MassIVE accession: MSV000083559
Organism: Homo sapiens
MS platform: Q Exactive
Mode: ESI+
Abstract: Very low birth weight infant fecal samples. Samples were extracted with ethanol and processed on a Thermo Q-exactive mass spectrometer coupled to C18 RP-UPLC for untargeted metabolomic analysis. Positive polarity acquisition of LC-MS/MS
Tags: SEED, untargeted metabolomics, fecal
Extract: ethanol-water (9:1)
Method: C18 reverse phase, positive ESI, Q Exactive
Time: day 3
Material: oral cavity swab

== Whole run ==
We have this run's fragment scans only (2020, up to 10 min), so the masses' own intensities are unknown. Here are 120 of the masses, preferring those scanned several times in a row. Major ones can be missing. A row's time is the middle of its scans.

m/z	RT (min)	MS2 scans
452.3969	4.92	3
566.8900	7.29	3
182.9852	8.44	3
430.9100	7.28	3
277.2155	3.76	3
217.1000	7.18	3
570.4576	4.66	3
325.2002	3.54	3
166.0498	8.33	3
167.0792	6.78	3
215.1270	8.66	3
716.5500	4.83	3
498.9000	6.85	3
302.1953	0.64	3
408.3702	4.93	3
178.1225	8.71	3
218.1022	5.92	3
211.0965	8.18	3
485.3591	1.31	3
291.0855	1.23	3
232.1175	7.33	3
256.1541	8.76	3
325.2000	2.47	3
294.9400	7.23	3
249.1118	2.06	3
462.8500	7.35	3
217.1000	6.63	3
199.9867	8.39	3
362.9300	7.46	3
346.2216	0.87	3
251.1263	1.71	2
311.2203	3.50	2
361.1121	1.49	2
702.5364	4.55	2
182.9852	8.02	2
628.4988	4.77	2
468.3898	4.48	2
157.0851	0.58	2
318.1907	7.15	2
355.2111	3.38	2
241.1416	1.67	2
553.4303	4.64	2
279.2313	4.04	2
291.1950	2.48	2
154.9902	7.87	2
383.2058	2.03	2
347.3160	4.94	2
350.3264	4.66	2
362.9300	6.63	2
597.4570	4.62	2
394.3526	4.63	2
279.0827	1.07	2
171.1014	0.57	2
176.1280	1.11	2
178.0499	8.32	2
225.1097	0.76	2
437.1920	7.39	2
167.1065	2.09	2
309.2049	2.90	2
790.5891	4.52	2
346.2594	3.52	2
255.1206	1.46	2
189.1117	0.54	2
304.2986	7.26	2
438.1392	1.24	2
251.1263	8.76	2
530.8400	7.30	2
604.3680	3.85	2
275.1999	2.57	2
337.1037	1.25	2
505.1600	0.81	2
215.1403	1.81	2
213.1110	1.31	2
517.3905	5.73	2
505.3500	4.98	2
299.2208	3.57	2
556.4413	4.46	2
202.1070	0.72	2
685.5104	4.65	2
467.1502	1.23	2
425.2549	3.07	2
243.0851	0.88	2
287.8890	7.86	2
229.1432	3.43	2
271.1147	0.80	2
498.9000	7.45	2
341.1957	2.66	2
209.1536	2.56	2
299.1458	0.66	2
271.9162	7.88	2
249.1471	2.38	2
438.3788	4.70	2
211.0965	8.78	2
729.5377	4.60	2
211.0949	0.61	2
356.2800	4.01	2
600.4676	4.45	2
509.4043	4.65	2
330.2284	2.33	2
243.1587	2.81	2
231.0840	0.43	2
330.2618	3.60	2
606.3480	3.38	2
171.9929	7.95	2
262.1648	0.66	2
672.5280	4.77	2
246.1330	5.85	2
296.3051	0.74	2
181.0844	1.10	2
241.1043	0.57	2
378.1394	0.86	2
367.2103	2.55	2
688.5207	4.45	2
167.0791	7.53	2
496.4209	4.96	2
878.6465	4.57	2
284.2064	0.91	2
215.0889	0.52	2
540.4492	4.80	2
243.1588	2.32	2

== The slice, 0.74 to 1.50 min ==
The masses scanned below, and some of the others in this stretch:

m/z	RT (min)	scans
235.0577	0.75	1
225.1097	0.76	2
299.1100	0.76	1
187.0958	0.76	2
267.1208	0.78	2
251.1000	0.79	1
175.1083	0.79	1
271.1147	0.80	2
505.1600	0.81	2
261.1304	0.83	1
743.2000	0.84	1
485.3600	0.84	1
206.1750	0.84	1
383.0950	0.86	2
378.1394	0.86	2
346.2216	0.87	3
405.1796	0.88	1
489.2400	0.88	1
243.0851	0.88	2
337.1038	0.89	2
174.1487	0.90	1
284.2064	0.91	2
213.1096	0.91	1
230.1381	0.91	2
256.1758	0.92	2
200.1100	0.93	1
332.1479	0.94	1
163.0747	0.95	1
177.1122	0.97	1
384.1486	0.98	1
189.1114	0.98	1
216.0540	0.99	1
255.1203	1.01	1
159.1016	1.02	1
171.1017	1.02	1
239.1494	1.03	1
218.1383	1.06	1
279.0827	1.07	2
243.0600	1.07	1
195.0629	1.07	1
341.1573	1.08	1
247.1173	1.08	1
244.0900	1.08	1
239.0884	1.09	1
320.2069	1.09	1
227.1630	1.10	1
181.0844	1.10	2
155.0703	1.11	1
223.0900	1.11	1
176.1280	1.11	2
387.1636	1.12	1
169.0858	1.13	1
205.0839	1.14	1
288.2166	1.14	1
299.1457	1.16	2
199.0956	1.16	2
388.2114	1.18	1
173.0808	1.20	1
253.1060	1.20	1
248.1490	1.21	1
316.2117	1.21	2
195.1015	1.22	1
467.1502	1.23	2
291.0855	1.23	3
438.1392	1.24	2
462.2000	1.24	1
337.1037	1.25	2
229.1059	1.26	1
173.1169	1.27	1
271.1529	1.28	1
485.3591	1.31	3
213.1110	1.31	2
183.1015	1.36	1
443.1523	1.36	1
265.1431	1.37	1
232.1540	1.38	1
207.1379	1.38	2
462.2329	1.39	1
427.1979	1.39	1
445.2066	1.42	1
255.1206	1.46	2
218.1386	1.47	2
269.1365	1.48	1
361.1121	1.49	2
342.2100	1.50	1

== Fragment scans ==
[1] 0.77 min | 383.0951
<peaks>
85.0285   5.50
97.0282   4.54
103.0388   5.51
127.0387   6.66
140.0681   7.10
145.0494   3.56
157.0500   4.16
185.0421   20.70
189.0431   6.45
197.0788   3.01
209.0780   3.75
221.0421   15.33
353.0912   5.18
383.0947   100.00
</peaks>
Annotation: C15H20NaO10+; most likely C15H20O10 as [M+Na]+. No structure assigned.
Peak assignments:
85.0285 C4H5O2+
97.0282 C5H5O2+
103.0388 C4H7O3+
127.0387 C6H7O3+
145.0494 C6H9O4+
157.0500 C7H9O4+
185.0421 C6H10NaO5+
197.0788 C8H14NaO4+
209.0780 C9H14NaO4+
221.0421 C9H10NaO5+
383.0947 C15H20NaO10+ (precursor)

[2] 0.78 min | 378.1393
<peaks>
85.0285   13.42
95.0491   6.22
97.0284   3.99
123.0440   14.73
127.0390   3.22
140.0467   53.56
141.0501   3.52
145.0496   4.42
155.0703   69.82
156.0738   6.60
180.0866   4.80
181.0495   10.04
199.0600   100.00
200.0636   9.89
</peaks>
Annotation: Comes out with scan 1, and the two masses fit one molecule, C15H20O10, as [M+Na]+ there and [M+NH4]+ here. [M+NH4]+ of C15H20O10: Glucosyringic acid, COc1cc(C(=O)O)cc(OC)c1OC1OC(CO)C(O)C(O)C1O, or an isomer much like it.
Peak assignments:
85.0285 C4H5O2+
95.0491 C6H7O+
123.0440 C7H7O2+
140.0467 C7H8O3+•
145.0496 C6H9O4+
155.0703 C8H11O3+
180.0866 C6H14NO5+
181.0495 C9H9O4+
199.0600 C9H11O5+
Chance of each structure for C15H20O10 [M+NH4]+:
Glucosyringic acid, COc1cc(C(=O)O)cc(OC)c1OC1OC(CO)C(O)C(O)C1O, p=40%
Benzoic acid + 1O, 2MeO, O-Hex, COc1cc(C(=O)OC2OC(CO)C(O)C(O)C2O)cc(OC)c1O, p=12%
other, p=48%

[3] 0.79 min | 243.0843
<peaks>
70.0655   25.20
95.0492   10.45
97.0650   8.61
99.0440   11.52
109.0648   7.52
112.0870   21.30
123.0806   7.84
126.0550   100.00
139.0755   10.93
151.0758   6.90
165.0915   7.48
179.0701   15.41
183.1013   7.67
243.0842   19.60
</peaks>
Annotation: By mass alone: 97.0650 C6H9O+, 70.0655 C4H8N+. No formula scored well. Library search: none.

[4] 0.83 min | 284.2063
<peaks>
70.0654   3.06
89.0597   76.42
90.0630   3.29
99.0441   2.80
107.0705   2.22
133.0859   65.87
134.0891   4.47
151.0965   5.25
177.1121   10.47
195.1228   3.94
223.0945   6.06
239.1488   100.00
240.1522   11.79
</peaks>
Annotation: [M+NH4]+ of C12H26O6; best candidate, uncertain: 3,6,9,12,15-Pentaoxaheptadecan-1-ol, CCOCCOCCOCCOCCOCCO. Class: Organooxygen compounds.
Peak assignments:
89.0597 C4H9O2+
133.0859 C6H13O3+
151.0965 C6H15O4+
239.1488 C10H23O6+ loss of C2H7N
Chance of each structure for C12H26O6 [M+NH4]+:
3,6,9,12,15-Pentaoxaheptadecan-1-ol, CCOCCOCCOCCOCCOCCO, p=54%
other, p=46%

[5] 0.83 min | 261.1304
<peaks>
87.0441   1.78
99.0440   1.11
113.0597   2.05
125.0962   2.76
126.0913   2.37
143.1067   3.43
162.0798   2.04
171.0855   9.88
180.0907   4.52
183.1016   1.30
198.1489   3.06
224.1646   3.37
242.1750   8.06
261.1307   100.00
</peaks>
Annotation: Composition C10H22NaO6+; not identified further. This ion alone may not settle the call.

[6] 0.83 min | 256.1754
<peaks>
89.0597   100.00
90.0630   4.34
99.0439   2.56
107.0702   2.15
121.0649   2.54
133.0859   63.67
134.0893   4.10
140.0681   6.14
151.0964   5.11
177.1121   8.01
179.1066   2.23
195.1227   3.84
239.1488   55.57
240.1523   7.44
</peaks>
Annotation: [M+NH4]+ of C10H22O6, probably pentaethylene glycol, OCCOCCOCCOCCOCCO. Class: Organooxygen compounds.
Peak assignments:
89.0597 C4H9O2+ (*CCOCCO)
133.0859 C6H13O3+ (*CCOCCOCCO)
151.0964 C6H15O4+ (*OCCOCCOCCO)
177.1121 C8H17O4+ (*CCOCCOCCOCCO)
239.1488 C10H23O6+ loss of NH3
Chance of each structure for C10H22O6 [M+NH4]+:
pentaethylene glycol, OCCOCCOCCOCCOCCO, p=89%
other, p=11%

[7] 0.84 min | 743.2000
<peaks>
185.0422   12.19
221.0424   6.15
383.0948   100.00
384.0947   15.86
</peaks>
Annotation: Comes out with scan 2, and the two masses fit one molecule, C15H20O10, as [M+NH4]+ there and [2M+Na]+ here. That would make the ion C30H40NaO20+.
Peak assignments:
185.0422 C6H10NaO5+
221.0424 C9H10NaO5+

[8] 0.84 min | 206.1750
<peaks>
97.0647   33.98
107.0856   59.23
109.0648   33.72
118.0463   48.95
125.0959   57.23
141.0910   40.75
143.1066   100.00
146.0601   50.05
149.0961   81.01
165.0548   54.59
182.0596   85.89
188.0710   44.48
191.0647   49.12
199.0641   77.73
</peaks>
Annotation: C10H24NO3+; most likely C10H20O3 as [M+NH4]+. No structure assigned. Much of the strong signal is not assigned to this ion.

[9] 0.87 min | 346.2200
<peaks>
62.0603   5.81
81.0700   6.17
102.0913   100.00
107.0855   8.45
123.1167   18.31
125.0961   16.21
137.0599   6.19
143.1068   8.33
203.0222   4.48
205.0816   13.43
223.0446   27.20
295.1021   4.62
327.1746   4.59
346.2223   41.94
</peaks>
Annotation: C17H32NO6+; most likely C17H31NO6 as [M+H]+. No structure assigned. This scan alone may not settle the call.
Peak assignments:
62.0603 C2H8NO+
81.0700 C6H9+
102.0913 C5H12NO+
107.0855 C8H11+
123.1167 C9H15+
137.0599 C8H9O2+
143.1068 C8H15O2+
346.2223 C17H32NO6+ (precursor)
Chance of each structure for C17H31NO6 [M+H]+:
CC1(C)CC(O)CC(C)(C)N1CCOC(=O)CCC(=O)OCCO (in silico), p=11%
COC(=O)CC(OCCN1C(C)(C)CC(O)CC1(C)C)C(=O)OC, p=9%
COC(=O)CC(C(=O)OC)C(O)CN1C(C)(C)CC(O)CC1(C)C, p=3%
other, p=77%

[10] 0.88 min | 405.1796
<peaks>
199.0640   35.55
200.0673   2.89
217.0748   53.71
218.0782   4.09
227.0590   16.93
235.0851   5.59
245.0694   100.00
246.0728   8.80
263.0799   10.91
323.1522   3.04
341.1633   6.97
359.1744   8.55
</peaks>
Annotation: Candidate ion formulas, none certain: C16H29N4O6S+, score 0.20. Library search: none.

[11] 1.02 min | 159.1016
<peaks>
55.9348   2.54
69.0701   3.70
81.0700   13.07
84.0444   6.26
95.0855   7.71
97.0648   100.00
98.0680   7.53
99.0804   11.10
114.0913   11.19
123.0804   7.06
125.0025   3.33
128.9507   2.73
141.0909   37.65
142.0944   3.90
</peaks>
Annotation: C8H15O3+; most likely C8H14O3 as [M+H]+. No structure assigned.
Peak assignments:
81.0700 C6H9+ loss of C2H6O3
95.0855 C7H11+ loss of CH2O2 + H2O
97.0648 C6H9O+ loss of C2H6O2
99.0804 C6H11O+ loss of C2H4O2
141.0909 C8H13O2+ loss of H2O

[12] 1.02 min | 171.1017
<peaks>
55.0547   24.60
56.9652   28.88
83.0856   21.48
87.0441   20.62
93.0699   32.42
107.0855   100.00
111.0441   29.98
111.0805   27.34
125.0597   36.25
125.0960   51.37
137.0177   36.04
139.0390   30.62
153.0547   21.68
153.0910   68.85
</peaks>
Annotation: The ion is best explained as C9H15O3+.
Peak assignments:
55.0547 C4H7+
83.0856 C6H11+ loss of C3H4O3
87.0441 C4H7O2+ loss of C5H8O
93.0699 C7H9+ loss of C2H6O3
107.0855 C8H11+ loss of CH2O2 + H2O
111.0441 C6H7O2+ loss of C3H8O
111.0805 C7H11O+ loss of C2H4O2
125.0597 C7H9O2+ loss of C2H6O
153.0910 C9H13O2+ loss of H2O

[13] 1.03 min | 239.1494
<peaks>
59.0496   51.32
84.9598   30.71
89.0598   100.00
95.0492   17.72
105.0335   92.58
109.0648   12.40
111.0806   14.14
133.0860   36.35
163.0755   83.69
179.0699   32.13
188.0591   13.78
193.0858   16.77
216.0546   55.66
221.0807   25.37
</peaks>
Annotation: Composition C10H23O6+; not identified further. Possibly formed in the source.
Peak assignments:
59.0496 C3H7O+
89.0598 C4H9O2+
95.0492 C6H7O+
105.0335 C7H5O+
109.0648 C7H9O+
111.0806 C7H11O+
133.0860 C6H13O3+

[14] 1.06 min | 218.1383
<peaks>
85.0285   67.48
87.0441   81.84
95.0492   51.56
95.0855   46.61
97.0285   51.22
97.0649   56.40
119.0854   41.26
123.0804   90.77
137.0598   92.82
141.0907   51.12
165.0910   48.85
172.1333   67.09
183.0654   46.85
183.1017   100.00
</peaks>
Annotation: Composition C10H20NO4+; not identified further.
Peak assignments:
85.0285 C4H5O2+
87.0441 C4H7O2+
95.0492 C6H7O+
95.0855 C7H11+
97.0285 C5H5O2+
97.0649 C6H9O+
119.0854 C9H11+
137.0598 C8H9O2+
141.0907 C8H13O2+ loss of C2H7NO2
165.0910 C10H13O2+ loss of 2 H2O + NH3
172.1333 C9H18NO2+ loss of CH2O2
183.1017 C10H15O3+ loss of H2O + NH3

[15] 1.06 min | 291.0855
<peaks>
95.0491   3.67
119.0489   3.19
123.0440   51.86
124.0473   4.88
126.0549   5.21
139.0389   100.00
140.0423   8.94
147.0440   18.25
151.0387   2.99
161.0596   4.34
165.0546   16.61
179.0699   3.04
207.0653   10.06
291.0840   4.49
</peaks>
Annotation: [M+H]+ of epicatechin (C15H14O6); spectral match. Oc1cc(O)c2c(c1)OC(c1ccc(O)c(O)c1)C(O)C2 Alternative with the same formula: 3`,4,4`,5,7-Pentahydroxyflavan (Oc1cc(O)c2c(c1)OC(c1ccc(O)c(O)c1)CC2O).
Peak assignments:
95.0491 C6H7O+
119.0489 C8H7O+
123.0440 C7H7O2+
139.0389 C7H7O3+
147.0440 C9H7O2+
151.0387 C8H7O3+
161.0596 C10H9O2+
165.0546 C9H9O3+
179.0699 C10H11O3+
207.0653 C11H11O4+ loss of C4H4O2
291.0840 C15H15O6+ (precursor)

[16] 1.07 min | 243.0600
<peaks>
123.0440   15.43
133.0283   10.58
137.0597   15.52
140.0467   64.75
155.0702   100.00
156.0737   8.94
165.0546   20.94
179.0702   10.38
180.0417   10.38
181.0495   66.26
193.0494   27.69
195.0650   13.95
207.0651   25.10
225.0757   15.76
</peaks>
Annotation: Candidate ion formulas, none certain: C9H11N2O6+, score 0.10. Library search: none.

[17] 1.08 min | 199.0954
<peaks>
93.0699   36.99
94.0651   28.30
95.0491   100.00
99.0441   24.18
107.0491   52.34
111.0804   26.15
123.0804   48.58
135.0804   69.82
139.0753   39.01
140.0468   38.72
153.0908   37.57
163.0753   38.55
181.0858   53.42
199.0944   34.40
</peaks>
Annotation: C10H15O4+; most likely C10H14O4 as [M+H]+. No structure assigned.
Peak assignments:
93.0699 C7H9+
95.0491 C6H7O+
99.0441 C5H7O2+
107.0491 C7H7O+ loss of C3H8O3
111.0804 C7H11O+ loss of C3H4O3
139.0753 C8H11O2+ loss of C2H4O2
140.0468 C7H8O3+•
153.0908 C9H13O2+ loss of CH2O2
163.0753 C10H11O2+ loss of 2 H2O
181.0858 C10H13O3+ loss of H2O
199.0944 C10H15O4+ (precursor)

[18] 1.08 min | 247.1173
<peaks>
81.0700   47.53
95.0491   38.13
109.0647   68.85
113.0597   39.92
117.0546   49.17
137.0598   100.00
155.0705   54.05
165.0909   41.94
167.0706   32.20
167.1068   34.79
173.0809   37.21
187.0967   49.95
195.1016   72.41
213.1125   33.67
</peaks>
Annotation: Composition C11H19O6+; not identified further.
Peak assignments:
81.0700 C6H9+
95.0491 C6H7O+
109.0647 C7H9O+
113.0597 C6H9O2+
117.0546 C5H9O3+
137.0598 C8H9O2+
155.0705 C8H11O3+ loss of C3H8O3
165.0909 C10H13O2+
167.0706 C9H11O3+
167.1068 C10H15O2+ loss of CH4O4
173.0809 C8H13O4+ loss of C3H6O2
187.0967 C9H15O4+ loss of C2H4O2

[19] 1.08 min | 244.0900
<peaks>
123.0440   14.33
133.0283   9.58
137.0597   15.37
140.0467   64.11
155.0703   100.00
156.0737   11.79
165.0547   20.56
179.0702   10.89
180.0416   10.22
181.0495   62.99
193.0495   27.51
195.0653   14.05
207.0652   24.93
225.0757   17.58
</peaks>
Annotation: No formula scored well. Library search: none.

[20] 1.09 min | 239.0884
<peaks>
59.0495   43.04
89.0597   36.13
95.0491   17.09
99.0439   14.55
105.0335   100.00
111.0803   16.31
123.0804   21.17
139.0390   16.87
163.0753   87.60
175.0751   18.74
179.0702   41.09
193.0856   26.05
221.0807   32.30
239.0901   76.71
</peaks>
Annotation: Composition C10H16NaO5+; not identified further. This ion alone may not settle the call.
Peak assignments:
59.0495 C3H7O+
89.0597 C4H9O2+
95.0491 C6H7O+
99.0439 C5H7O2+
105.0335 C7H5O+
111.0803 C7H11O+
139.0390 C7H7O3+
163.0753 C10H11O2+
179.0702 C10H11O3+
239.0901 C10H16NaO5+ (precursor)

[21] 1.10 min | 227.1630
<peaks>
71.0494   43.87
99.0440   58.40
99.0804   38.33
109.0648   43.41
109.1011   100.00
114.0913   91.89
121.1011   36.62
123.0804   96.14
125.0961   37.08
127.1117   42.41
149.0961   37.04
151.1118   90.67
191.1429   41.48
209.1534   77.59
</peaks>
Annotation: C13H23O3+; most likely C13H22O3 as [M+H]+. No structure assigned.
Peak assignments:
71.0494 C4H7O+
99.0440 C5H7O2+
99.0804 C6H11O+
109.0648 C7H9O+
109.1011 C8H13+
127.1117 C8H15O+
149.0961 C10H13O+
151.1118 C10H15O+ loss of C3H8O2
191.1429 C13H19O+ loss of 2 H2O
209.1534 C13H21O2+ loss of H2O

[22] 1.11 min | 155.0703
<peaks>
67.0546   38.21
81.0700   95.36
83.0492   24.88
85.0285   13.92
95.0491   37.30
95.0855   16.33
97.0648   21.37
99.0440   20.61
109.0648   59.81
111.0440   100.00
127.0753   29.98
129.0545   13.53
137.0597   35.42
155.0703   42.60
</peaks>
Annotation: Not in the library, but it fragments like 2-(hydroxymethyl)benzoic acid (O=C(O)c1ccccc1CO) offset by +2.0157 = +H2. Ion C8H11O3+, neutral C8H10O3. Treat the relationship as a lead only.
Peak assignments:
67.0546 C5H7+ loss of C3H4O3
81.0700 C6H9+ loss of C2H2O3
83.0492 C5H7O+ loss of C3H4O2
85.0285 C4H5O2+ loss of C4H6O
95.0491 C6H7O+ loss of C2H4O2
97.0648 C6H9O+ loss of C2H2O2
99.0440 C5H7O2+ loss of C3H4O
109.0648 C7H9O+ loss of CH2O2
111.0440 C6H7O2+ loss of C2H4O
127.0753 C7H11O2+ loss of CO
137.0597 C8H9O2+ loss of H2O
155.0703 C8H11O3+ (precursor)

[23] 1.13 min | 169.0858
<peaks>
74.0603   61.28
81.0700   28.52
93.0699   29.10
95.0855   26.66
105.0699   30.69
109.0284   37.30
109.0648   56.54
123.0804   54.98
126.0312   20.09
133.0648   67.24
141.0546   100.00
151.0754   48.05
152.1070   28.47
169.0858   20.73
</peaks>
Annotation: C9H13O3+; most likely C9H12O3 as [M+H]+. No structure assigned.
Peak assignments:
81.0700 C6H9+ loss of C3H4O3
93.0699 C7H9+ loss of C2H4O3
95.0855 C7H11+ loss of C2H2O3
105.0699 C8H9+ loss of CH2O2 + H2O
109.0284 C6H5O2+ loss of C3H8O
109.0648 C7H9O+ loss of C2H4O2
126.0312 C6H6O3+•
133.0648 C9H9O+ loss of 2 H2O
141.0546 C7H9O3+ loss of C2H4
151.0754 C9H11O2+ loss of H2O
169.0858 C9H13O3+ (precursor)

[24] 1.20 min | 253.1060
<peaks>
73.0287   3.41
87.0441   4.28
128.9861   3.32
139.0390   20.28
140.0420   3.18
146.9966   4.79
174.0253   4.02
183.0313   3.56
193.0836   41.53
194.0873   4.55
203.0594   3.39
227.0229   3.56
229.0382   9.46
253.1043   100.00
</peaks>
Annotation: C11H18NaO5+; most likely C11H18O5 as [M+Na]+. No structure assigned.
Peak assignments:
73.0287 C3H5O2+
87.0441 C4H7O2+
139.0390 C7H7O3+
193.0836 C9H14NaO3+ loss of C2H4O2
253.1043 C11H18NaO5+ (precursor)

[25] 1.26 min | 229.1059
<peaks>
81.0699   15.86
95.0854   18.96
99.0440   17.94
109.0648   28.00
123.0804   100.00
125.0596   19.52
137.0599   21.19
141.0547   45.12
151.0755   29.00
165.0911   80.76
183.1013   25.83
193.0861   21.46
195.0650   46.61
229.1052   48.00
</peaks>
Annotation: Level 4: C11H17O5+.
Peak assignments:
81.0699 C6H9+
95.0854 C7H11+
99.0440 C5H7O2+
109.0648 C7H9O+
125.0596 C7H9O2+
137.0599 C8H9O2+ loss of C3H8O3
141.0547 C7H9O3+ loss of C4H8O2
151.0755 C9H11O2+ loss of C2H6O3
165.0911 C10H13O2+ loss of CH2O2 + H2O
183.1013 C10H15O3+ loss of CH2O2
193.0861 C11H13O3+ loss of 2 H2O
195.0650 C10H11O4+
229.1052 C11H17O5+ (precursor)

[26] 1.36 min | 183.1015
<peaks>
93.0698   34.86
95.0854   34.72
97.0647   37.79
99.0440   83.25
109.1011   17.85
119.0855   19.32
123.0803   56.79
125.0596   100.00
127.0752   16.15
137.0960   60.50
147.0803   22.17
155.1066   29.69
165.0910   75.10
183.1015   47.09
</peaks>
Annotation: Composition C10H15O3+; not identified further.
Peak assignments:
93.0698 C7H9+ loss of C3H6O3
95.0854 C7H11+ loss of C3H4O3
97.0647 C6H9O+ loss of C4H6O2
99.0440 C5H7O2+ loss of C5H8O
109.1011 C8H13+ loss of C2H2O3
119.0855 C9H11+ loss of CH2O2 + H2O
125.0596 C7H9O2+ loss of C3H6O
127.0752 C7H11O2+ loss of C3H4O
137.0960 C9H13O+ loss of CH2O2
147.0803 C10H11O+ loss of 2 H2O
155.1066 C9H15O2+ loss of CO
165.0910 C10H13O2+ loss of H2O
183.1015 C10H15O3+ (precursor)

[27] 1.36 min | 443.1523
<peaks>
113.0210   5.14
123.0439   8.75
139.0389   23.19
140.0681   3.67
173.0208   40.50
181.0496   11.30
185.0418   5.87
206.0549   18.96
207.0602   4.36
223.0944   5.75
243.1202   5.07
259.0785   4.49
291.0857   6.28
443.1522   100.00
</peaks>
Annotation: C18H28NaO11+; most likely C18H28O11 as [M+Na]+. No structure assigned.
Peak assignments:
113.0210 C3H6NaO3+
123.0439 C7H7O2+
139.0389 C7H7O3+
173.0208 C8H6NaO3+
181.0496 C9H9O4+
185.0418 C6H10NaO5+
206.0549 C9H11NaO4+•
223.0944 C10H16NaO4+
243.1202 C10H20NaO5+
259.0785 C9H16NaO7+
443.1522 C18H28NaO11+ (precursor)

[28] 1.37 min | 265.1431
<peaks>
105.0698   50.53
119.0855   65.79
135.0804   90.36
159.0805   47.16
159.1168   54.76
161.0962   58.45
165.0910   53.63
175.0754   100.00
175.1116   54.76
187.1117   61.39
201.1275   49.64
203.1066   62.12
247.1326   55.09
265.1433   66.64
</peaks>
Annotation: Composition C15H21O4+; not identified further.
Peak assignments:
105.0698 C8H9+
119.0855 C9H11+
159.0805 C11H11O+
159.1168 C12H15+
161.0962 C11H13O+
165.0910 C10H13O2+
175.0754 C11H11O2+ loss of C4H10O2
175.1116 C12H15O+ loss of C3H6O3
187.1117 C13H15O+ loss of C2H6O3
201.1275 C14H17O+ loss of CH2O2 + H2O
203.1066 C13H15O2+ loss of C2H6O2
247.1326 C15H19O3+ loss of H2O
265.1433 C15H21O4+ (precursor)

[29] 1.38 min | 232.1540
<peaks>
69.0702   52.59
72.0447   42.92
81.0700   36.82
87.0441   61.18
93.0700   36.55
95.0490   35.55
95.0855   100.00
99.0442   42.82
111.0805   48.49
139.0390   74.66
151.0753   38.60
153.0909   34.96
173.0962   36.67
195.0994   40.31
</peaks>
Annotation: Composition C11H22NO4+; not identified further.
Peak assignments:
69.0702 C5H9+
81.0700 C6H9+
87.0441 C4H7O2+
93.0700 C7H9+
95.0490 C6H7O+
95.0855 C7H11+
99.0442 C5H7O2+
111.0805 C7H11O+
151.0753 C9H11O2+
153.0909 C9H13O2+

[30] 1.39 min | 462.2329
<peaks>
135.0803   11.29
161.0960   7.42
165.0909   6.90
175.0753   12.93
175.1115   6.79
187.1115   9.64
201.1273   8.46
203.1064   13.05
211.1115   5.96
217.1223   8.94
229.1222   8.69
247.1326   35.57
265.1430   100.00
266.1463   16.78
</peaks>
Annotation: C21H36NO10+; most likely C21H32O10 as [M+NH4]+. No structure assigned.
Peak assignments:
161.0960 C11H13O+
165.0909 C10H13O2+
175.0753 C11H11O2+
175.1115 C12H15O+
187.1115 C13H15O+
201.1273 C14H17O+
203.1064 C13H15O2+
211.1115 C15H15O+
217.1223 C14H17O2+
229.1222 C15H17O2+
247.1326 C15H19O3+
265.1430 C15H21O4+
Chance of each structure for C21H32O10 [M+NH4]+:
dihydrophaseic acid 4-O-glucoside, CC(C=CC1(O)C2(C)COC1(C)CC(OC1OC(CO)C(O)C(O)C1O)C2)=CC(=O)O, p=28%
CC1C2(OC3OC(CO)C(O)C(O)C3O)CC34CC(=O)OC3(CC(O)C4C)C1(C)CO2, p=5%
other, p=67%

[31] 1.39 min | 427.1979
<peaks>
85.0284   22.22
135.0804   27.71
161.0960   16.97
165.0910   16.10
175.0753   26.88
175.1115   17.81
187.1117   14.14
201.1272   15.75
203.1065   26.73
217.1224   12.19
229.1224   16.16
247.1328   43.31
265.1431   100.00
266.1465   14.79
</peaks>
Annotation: Comes out with scan 30, and the two masses fit one molecule, C21H32O10, as [M+NH4]+ there and [M+H-H2O]+ here. The ion is then C21H31O9+.
Peak assignments:
85.0284 C4H5O2+
161.0960 C11H13O+
175.0753 C11H11O2+
187.1117 C13H15O+
201.1272 C14H17O+
217.1224 C14H17O2+
229.1224 C15H17O2+
247.1328 C15H19O3+
265.1431 C15H21O4+

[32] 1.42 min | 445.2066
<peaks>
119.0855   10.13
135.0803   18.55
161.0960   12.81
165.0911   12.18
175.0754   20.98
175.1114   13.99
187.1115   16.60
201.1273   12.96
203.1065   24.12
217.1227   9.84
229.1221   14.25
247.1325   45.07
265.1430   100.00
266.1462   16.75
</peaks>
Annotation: Comes out with scan 30, and the two masses fit one molecule, C21H32O10, as [M+NH4]+ there and [M+H]+ here. Level 3: C21H32O10 | [M+H]+ | CC(C=CC1(O)C2(C)COC1(C)CC(OC1OC(CO)C(O)C(O)C1O)C2)=CC(=O)O or isomer.
Peak assignments:
119.0855 C9H11+
161.0960 C11H13O+
175.0754 C11H11O2+
187.1115 C13H15O+
201.1273 C14H17O+
217.1227 C14H17O2+
229.1221 C15H17O2+
247.1325 C15H19O3+
265.1430 C15H21O4+

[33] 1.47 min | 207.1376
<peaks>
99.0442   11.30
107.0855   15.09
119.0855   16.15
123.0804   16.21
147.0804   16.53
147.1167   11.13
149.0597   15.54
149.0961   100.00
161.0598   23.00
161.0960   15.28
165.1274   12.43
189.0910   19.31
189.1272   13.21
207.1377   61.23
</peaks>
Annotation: Composition C13H19O2+; not identified further.
Peak assignments:
99.0442 C5H7O2+
107.0855 C8H11+
119.0855 C9H11+ loss of C4H8O2
147.0804 C10H11O+ loss of C3H8O
147.1167 C11H15+ loss of C2H4O2
149.0597 C9H9O2+ loss of C4H10
149.0961 C10H13O+ loss of C3H6O
161.0960 C11H13O+ loss of C2H6O
165.1274 C11H17O+ loss of C2H2O
189.1272 C13H17O+ loss of H2O
207.1377 C13H19O2+ (precursor)

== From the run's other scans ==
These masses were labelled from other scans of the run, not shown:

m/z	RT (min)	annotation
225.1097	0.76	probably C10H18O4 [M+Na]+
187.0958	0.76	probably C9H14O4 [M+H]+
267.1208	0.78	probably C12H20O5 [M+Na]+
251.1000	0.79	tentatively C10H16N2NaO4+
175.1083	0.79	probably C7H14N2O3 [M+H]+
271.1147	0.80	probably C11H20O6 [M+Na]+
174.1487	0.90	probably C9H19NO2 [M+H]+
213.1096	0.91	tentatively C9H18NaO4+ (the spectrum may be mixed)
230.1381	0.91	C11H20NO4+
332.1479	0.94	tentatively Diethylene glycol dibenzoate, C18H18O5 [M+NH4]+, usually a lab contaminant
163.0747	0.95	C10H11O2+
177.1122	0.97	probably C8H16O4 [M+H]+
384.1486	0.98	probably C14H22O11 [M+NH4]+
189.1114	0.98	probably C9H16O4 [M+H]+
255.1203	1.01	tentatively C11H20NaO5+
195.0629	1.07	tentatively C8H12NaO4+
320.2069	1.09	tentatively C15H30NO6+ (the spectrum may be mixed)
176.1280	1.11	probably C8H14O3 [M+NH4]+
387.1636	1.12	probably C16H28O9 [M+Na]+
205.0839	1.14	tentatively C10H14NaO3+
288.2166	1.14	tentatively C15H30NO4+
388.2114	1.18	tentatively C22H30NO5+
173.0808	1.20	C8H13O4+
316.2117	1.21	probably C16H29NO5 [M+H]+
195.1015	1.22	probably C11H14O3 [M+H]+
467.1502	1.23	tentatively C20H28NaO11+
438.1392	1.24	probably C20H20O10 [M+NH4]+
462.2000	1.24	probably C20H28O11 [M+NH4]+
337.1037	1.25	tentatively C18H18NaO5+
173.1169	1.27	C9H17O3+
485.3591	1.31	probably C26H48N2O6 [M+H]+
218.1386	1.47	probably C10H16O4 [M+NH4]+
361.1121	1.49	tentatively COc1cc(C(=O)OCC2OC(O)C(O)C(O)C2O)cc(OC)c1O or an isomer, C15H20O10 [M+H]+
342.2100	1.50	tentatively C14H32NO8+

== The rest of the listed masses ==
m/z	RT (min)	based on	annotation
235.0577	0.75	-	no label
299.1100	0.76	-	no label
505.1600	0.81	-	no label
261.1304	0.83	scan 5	probably C10H22NaO6+
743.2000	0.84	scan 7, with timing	probably [2M+Na]+ of the molecule that gives 378.1394 (Glucosyringic acid or an isomer)
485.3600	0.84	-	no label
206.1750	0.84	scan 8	probably C10H20O3 [M+NH4]+ (the spectrum may be mixed)
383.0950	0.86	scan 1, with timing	probably [M+Na]+ of the molecule that gives 378.1394 (Glucosyringic acid or an isomer)
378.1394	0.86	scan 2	Glucosyringic acid or an isomer, C15H20O10 [M+NH4]+
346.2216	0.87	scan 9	probably C17H31NO6 [M+H]+
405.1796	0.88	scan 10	no label
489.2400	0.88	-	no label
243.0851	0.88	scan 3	no label
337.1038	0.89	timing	probably [M+Na]+ of the molecule that gives 332.1479 (tentatively Diethylene glycol dibenzoate), usually a lab contaminant
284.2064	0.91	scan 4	tentatively 3,6,9,12,15-Pentaoxaheptadecan-1-ol, C12H26O6 [M+NH4]+, usually a lab contaminant
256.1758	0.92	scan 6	likely pentaethylene glycol, C10H22O6 [M+NH4]+, usually a lab contaminant
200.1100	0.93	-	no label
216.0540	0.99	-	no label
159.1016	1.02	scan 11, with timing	probably [M+H-H2O]+ of the molecule that gives 177.1122 (C8H16O4)
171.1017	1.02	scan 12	C9H15O3+
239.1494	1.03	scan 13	C10H23O6+
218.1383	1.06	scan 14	C10H20NO4+
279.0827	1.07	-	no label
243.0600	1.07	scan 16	no label
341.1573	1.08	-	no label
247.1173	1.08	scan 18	C11H19O6+
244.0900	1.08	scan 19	no label
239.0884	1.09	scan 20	probably C10H16NaO5+
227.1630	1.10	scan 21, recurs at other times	probably C13H22O3 [M+H]+ (perhaps background, or a peak's tail)
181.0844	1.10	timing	probably [M+H-H2O]+ of the molecule that gives 199.0956 (C10H14O4)
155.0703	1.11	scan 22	C8H11O3+
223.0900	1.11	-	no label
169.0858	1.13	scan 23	probably C9H12O3 [M+H]+
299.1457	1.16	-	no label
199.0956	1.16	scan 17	probably C10H14O4 [M+H]+
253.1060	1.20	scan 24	probably C11H18O5 [M+Na]+
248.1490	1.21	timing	probably [M+NH4]+ of the molecule that gives 253.1060 (C11H18O5)
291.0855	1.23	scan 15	putatively epicatechin or an isomer, C15H14O6 [M+H]+
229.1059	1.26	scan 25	C11H17O5+
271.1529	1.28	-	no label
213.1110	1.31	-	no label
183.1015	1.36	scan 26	C10H15O3+
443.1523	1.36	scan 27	probably C18H28O11 [M+Na]+
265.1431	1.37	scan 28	C15H21O4+
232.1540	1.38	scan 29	C11H22NO4+
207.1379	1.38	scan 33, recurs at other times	C13H19O2+ (perhaps background, or a peak's tail)
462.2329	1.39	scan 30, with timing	probably [M+NH4]+ of the molecule that gives 445.2066 (C21H32O10)
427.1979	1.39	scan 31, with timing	probably [M+H-H2O]+ of the molecule that gives 445.2066 (C21H32O10)
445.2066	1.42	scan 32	tentatively CC(C=CC1(O)C2(C)COC1(C)CC(OC1OC(CO)C(O)C(O)C1O)C2)=CC(=O)O or an isomer, C21H32O10 [M+H]+
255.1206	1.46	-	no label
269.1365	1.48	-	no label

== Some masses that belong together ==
- At 0.86 min, 3 masses probably come from one molecule, Glucosyringic acid or an isomer (C15H20O10): 378.1394 [M+NH4]+, 383.0950 [M+Na]+ and 743.2000 [2M+Na]+.
- At 0.94 min, 2 masses probably come from one molecule, tentatively Diethylene glycol dibenzoate (C18H18O5), usually a lab contaminant: 332.1479 [M+NH4]+ and 337.1038 [M+Na]+.
- At 0.97 min, 2 masses probably come from one molecule, C8H16O4: 177.1122 [M+H]+ and 159.1016 [M+H-H2O]+.
- At 1.16 min, 2 masses probably come from one molecule, C10H14O4: 199.0956 [M+H]+ and 181.0844 [M+H-H2O]+.
- At 1.20 min, 2 masses probably come from one molecule, C11H18O5: 253.1060 [M+Na]+ and 248.1490 [M+NH4]+.
- At 1.42 min, 3 masses probably come from one molecule, tentatively CC(C=CC1(O)C2(C)COC1(C)CC(OC1OC(CO)C(O)C(O)C1O)C2)=CC(=O)O or an isomer (C21H32O10): 445.2066 [M+H]+, 462.2329 [M+NH4]+ and 427.1979 [M+H-H2O]+.